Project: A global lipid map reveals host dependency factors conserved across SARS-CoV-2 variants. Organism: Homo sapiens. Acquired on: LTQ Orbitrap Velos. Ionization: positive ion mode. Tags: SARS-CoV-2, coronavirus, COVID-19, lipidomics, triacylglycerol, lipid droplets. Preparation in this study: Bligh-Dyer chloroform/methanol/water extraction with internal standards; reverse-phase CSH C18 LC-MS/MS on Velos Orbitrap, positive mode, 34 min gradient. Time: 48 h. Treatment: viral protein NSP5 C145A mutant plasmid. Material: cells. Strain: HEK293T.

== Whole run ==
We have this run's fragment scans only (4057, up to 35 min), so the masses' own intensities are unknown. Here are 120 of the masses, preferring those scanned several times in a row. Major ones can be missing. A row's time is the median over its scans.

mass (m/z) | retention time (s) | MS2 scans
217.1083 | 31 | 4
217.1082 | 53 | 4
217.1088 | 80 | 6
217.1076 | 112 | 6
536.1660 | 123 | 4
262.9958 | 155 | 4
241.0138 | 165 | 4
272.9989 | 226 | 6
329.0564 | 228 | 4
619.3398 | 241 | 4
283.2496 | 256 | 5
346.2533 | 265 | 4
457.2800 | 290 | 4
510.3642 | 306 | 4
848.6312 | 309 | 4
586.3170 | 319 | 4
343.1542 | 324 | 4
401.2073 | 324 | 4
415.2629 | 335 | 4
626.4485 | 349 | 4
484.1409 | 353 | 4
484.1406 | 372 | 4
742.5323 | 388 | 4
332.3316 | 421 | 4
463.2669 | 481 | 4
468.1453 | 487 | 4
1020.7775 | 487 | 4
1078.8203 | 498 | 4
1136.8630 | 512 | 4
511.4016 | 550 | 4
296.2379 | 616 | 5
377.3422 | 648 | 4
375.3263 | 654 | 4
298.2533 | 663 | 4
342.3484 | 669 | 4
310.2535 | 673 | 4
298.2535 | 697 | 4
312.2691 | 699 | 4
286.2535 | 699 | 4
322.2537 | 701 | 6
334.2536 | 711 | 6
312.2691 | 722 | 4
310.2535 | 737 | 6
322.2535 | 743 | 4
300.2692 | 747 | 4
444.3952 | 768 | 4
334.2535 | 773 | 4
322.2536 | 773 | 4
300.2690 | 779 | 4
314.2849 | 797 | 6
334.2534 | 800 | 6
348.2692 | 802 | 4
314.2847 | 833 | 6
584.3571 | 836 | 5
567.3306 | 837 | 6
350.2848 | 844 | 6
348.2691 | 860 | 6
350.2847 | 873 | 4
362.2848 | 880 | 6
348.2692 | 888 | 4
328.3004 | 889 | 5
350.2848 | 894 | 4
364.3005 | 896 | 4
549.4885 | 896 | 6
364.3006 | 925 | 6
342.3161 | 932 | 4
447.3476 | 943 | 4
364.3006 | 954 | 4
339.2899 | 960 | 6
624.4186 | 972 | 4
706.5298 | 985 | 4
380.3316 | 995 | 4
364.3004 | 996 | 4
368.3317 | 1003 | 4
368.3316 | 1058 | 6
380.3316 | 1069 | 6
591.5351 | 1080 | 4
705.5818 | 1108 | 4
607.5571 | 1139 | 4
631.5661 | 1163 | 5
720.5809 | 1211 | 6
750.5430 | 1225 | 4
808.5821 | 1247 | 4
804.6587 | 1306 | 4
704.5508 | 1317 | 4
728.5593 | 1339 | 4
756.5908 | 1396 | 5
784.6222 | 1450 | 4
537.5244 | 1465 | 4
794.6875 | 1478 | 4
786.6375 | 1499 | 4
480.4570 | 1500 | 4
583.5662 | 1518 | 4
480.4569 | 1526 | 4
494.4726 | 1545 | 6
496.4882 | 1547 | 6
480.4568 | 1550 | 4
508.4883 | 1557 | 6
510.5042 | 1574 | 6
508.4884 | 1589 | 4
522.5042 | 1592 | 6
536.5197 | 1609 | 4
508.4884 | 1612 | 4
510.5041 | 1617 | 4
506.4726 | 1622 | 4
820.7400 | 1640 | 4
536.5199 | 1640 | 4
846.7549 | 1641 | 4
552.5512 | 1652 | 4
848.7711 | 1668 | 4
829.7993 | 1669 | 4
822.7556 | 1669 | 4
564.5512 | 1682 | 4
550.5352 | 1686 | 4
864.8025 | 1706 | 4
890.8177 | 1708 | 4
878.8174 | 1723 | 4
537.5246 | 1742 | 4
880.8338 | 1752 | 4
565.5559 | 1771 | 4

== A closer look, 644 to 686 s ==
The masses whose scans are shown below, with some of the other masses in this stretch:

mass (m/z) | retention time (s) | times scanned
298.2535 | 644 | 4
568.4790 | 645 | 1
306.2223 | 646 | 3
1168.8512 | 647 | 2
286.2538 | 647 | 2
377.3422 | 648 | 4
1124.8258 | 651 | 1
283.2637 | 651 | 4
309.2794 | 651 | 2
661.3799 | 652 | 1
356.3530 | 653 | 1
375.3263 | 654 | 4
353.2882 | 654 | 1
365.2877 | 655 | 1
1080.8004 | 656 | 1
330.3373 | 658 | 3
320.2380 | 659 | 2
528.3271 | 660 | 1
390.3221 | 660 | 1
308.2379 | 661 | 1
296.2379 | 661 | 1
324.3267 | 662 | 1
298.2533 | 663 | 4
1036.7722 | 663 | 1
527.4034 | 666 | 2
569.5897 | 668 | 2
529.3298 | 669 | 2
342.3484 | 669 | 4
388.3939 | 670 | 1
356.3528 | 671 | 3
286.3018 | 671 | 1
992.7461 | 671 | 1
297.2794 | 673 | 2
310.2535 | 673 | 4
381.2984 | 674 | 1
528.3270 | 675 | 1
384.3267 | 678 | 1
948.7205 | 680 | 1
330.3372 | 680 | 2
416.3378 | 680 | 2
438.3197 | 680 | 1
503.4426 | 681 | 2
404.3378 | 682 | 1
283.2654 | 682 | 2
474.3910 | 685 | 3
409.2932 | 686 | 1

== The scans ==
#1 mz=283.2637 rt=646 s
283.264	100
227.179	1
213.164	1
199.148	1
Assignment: Best ion formula, uncertain: C18H35O2+.

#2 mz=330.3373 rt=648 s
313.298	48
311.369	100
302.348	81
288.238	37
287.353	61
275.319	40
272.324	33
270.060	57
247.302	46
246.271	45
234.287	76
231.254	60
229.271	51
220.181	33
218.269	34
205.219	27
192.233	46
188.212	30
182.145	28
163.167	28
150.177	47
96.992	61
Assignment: Best ion formula, uncertain: C20H44NO2+. Some main peaks are unassigned, so the spectrum may be mixed.

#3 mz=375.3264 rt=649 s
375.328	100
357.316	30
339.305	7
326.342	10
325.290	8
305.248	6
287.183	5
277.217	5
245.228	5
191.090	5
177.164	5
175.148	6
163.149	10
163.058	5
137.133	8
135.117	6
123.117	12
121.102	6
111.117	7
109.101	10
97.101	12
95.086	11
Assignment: Ion formula C25H43O2+; adduct and structure open. Estimated probability 0.99.

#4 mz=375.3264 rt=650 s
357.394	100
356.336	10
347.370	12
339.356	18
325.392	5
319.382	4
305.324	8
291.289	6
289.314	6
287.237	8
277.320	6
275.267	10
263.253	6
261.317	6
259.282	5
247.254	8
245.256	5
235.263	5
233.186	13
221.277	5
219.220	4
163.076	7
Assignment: Ion formula C25H43O2+; adduct and structure open. A better scan would help confirm this. Some main peaks are unassigned, so the spectrum may be mixed.

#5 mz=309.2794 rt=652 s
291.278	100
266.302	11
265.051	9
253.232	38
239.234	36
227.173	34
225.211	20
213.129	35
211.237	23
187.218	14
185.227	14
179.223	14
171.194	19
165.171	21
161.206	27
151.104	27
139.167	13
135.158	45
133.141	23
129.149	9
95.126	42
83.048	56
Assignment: Ion formula C20H37O2+; adduct and structure open. A better scan would help confirm this. Some main peaks are unassigned, so the spectrum may be mixed.

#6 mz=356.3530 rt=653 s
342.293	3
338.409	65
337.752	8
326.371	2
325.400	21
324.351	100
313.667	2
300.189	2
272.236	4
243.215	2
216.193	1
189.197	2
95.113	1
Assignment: Best ion formula, uncertain: C22H46NO2+. Some main peaks are unassigned, so the spectrum may be mixed.

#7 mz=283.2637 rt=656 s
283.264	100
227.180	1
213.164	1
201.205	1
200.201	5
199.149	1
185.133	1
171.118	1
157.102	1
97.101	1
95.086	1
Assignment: Best ion formula, uncertain: C18H35O2+. A better scan would help confirm this.

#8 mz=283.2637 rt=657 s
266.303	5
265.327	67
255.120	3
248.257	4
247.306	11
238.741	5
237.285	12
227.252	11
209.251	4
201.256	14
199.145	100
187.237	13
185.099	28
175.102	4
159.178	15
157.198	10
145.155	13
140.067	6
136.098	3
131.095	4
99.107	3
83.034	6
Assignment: Best ion formula, uncertain: C18H35O2+. A better scan would help confirm this. Some main peaks are unassigned, so the spectrum may be mixed.

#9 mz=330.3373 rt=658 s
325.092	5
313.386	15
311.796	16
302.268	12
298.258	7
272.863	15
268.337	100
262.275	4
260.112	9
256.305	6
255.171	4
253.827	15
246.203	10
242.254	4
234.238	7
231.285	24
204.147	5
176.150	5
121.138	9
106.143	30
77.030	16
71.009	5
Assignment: Best ion formula, uncertain: C20H44NO2+. Some main peaks are unassigned, so the spectrum may be mixed.

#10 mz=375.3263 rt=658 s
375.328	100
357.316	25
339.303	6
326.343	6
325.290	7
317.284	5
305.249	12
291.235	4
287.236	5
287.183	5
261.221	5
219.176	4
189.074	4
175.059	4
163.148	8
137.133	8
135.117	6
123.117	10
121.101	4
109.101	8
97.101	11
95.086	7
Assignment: Ion formula C25H43O2+; adduct and structure open. Estimated probability 0.99.

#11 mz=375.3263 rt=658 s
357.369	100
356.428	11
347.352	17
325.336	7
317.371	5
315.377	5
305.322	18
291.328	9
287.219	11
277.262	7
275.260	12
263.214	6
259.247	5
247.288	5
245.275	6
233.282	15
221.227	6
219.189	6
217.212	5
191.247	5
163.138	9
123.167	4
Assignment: Ion formula C25H43O2+; adduct and structure open. A better scan would help confirm this. Some main peaks are unassigned, so the spectrum may be mixed.

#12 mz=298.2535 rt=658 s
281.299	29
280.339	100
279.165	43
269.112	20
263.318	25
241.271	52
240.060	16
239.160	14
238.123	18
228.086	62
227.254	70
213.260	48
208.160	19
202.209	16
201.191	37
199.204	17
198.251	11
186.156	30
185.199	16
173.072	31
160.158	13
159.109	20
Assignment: Best ion formula, uncertain: C21H32N+. A better scan would help confirm this. Some main peaks are unassigned, so the spectrum may be mixed.

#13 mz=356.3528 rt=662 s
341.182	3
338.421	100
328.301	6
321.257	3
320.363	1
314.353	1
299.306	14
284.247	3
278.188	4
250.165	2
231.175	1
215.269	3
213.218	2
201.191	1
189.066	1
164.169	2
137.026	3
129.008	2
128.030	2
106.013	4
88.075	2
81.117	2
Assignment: Best ion formula, uncertain: C22H46NO2+. Some main peaks are unassigned, so the spectrum may be mixed.

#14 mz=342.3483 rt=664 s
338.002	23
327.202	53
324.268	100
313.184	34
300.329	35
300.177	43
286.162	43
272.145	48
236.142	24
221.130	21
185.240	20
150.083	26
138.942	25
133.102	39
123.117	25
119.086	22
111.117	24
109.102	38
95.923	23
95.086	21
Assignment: By mass alone: 123.117 C9H15+, 119.086 C9H11+, 111.117 C8H15+, 109.102 C8H13+, 95.086 C7H11+.

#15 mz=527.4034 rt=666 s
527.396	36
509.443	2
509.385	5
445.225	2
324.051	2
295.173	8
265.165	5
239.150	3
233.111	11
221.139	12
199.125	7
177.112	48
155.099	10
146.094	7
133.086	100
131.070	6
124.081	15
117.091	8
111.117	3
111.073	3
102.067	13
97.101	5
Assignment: By mass alone: 133.086 C6H13O3+, 131.070 C6H11O3+, 117.091 C6H13O2+. Often a marker: 133.086 (polyethylene glycol unit); isomers are possible.

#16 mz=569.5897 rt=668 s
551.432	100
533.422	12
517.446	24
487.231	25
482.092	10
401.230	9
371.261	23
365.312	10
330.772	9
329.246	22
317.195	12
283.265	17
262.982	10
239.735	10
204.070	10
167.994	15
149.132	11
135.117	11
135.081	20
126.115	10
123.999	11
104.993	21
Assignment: By mass alone: 149.132 C11H17+, 135.117 C10H15+, 135.081 C9H11O+.

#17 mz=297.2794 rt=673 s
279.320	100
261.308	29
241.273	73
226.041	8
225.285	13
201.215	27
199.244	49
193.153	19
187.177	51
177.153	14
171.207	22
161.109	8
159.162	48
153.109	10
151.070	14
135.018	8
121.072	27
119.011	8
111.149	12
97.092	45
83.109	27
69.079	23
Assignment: Best ion formula, uncertain: C19H37O2+. A better scan would help confirm this. Some main peaks are unassigned, so the spectrum may be mixed.

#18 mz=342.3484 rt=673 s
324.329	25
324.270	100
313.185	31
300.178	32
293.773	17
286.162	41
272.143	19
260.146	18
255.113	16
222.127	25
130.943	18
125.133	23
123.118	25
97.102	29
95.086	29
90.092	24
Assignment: By mass alone: 125.133 C9H17+, 97.102 C7H13+, 95.086 C7H11+, 90.092 C4H12NO+.

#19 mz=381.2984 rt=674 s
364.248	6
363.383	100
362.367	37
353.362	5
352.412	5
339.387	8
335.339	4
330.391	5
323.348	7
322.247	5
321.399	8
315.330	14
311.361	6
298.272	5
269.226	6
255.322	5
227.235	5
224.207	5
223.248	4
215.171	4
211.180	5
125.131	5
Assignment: Best ion formula, uncertain: C21H42NaO4+. Another ion of the same compound would help confirm this. Some main peaks are unassigned, so the spectrum may be mixed.

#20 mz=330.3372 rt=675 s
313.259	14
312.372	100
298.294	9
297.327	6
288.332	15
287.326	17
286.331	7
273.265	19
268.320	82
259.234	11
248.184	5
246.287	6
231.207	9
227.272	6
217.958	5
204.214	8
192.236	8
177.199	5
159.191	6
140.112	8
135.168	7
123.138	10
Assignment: Best ion formula, uncertain: C20H44NO2+. Some main peaks are unassigned, so the spectrum may be mixed.

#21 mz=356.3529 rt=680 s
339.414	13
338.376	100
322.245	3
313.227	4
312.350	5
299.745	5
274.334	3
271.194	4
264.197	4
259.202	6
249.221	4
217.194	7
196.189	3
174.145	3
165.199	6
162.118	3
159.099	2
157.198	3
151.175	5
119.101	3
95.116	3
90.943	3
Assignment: Best ion formula, uncertain: C22H46NO2+. Some main peaks are unassigned, so the spectrum may be mixed.

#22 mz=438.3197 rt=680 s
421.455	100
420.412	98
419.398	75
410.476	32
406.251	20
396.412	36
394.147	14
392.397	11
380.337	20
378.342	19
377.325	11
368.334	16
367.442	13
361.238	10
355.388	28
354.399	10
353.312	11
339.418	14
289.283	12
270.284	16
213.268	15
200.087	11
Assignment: Best ion formula, uncertain: C23H45NNaO5+. Another ion of the same compound would help confirm this. Some main peaks are unassigned, so the spectrum may be mixed.

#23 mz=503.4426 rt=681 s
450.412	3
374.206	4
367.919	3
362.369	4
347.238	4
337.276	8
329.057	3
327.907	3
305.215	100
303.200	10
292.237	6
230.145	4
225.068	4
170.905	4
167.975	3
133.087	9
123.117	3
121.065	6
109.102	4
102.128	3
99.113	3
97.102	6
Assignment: By mass alone: 133.087 C6H13O3+, 121.065 C8H9O+, 97.102 C7H13+.

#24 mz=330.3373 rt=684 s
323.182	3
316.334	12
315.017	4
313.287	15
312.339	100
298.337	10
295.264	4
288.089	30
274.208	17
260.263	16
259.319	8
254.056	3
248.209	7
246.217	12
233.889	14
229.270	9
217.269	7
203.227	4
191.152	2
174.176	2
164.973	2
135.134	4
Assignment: Best ion formula, uncertain: C20H44NO2+. Some main peaks are unassigned, so the spectrum may be mixed.

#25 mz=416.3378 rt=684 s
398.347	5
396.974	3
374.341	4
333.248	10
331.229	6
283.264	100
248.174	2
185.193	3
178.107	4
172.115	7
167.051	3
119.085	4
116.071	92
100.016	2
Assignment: Ion C23H46NO5+, likely [M+H]+ of C23H45NO5; structure open. Estimated probability 0.81.

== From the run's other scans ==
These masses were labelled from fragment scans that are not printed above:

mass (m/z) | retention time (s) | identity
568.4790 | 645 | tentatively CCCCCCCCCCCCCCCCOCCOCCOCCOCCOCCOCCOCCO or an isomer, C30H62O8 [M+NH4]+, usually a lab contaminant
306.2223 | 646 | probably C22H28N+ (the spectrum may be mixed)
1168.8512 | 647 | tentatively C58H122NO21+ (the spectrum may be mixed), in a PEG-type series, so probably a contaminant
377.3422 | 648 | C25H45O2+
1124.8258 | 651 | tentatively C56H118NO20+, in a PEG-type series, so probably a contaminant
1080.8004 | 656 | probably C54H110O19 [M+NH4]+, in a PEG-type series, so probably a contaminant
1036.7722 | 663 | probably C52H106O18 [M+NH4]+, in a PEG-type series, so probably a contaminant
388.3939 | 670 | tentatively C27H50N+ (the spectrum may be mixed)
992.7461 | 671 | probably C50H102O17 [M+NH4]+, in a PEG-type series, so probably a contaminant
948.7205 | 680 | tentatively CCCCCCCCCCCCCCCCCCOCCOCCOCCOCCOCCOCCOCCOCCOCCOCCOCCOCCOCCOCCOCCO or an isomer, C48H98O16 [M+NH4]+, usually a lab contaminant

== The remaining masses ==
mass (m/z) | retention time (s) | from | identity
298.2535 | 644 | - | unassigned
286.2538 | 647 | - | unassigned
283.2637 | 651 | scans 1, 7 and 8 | tentatively C18H35O2+
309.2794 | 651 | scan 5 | probably C20H37O2+ (the spectrum may be mixed)
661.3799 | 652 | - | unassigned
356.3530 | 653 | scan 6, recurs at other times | tentatively C22H46NO2+ (the spectrum may be mixed) (perhaps background, or a peak's tail)
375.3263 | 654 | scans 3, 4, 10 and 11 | C25H43O2+
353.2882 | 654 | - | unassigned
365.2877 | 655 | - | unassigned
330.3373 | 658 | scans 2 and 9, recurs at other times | tentatively C20H44NO2+ (the spectrum may be mixed) (perhaps background, or a peak's tail)
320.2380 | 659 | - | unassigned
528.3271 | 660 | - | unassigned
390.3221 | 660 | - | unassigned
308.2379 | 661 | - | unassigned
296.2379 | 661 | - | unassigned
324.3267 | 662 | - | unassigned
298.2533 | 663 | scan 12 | tentatively C21H32N+ (the spectrum may be mixed)
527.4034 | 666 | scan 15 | unassigned
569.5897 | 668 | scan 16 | unassigned
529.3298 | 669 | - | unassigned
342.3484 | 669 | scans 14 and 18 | unassigned
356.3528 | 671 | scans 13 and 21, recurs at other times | tentatively C22H46NO2+ (the spectrum may be mixed) (perhaps background, or a peak's tail)
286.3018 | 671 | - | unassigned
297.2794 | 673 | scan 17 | tentatively C19H37O2+ (the spectrum may be mixed)
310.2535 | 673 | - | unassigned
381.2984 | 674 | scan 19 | tentatively C21H42NaO4+ (the spectrum may be mixed)
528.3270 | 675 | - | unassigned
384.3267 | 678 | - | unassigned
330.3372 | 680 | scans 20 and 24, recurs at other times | tentatively C20H44NO2+ (the spectrum may be mixed) (perhaps background, or a peak's tail)
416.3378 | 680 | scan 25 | probably C23H45NO5 [M+H]+
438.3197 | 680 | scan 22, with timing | probably [M+Na]+ of the molecule that gives 416.3378 (C23H45NO5)
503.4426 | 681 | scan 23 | unassigned
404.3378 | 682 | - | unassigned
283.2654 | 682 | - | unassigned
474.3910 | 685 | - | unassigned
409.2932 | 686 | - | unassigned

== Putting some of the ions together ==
- At 680 s, 2 masses probably come from one molecule, C23H45NO5: 416.3378 [M+H]+ and 438.3197 [M+Na]+.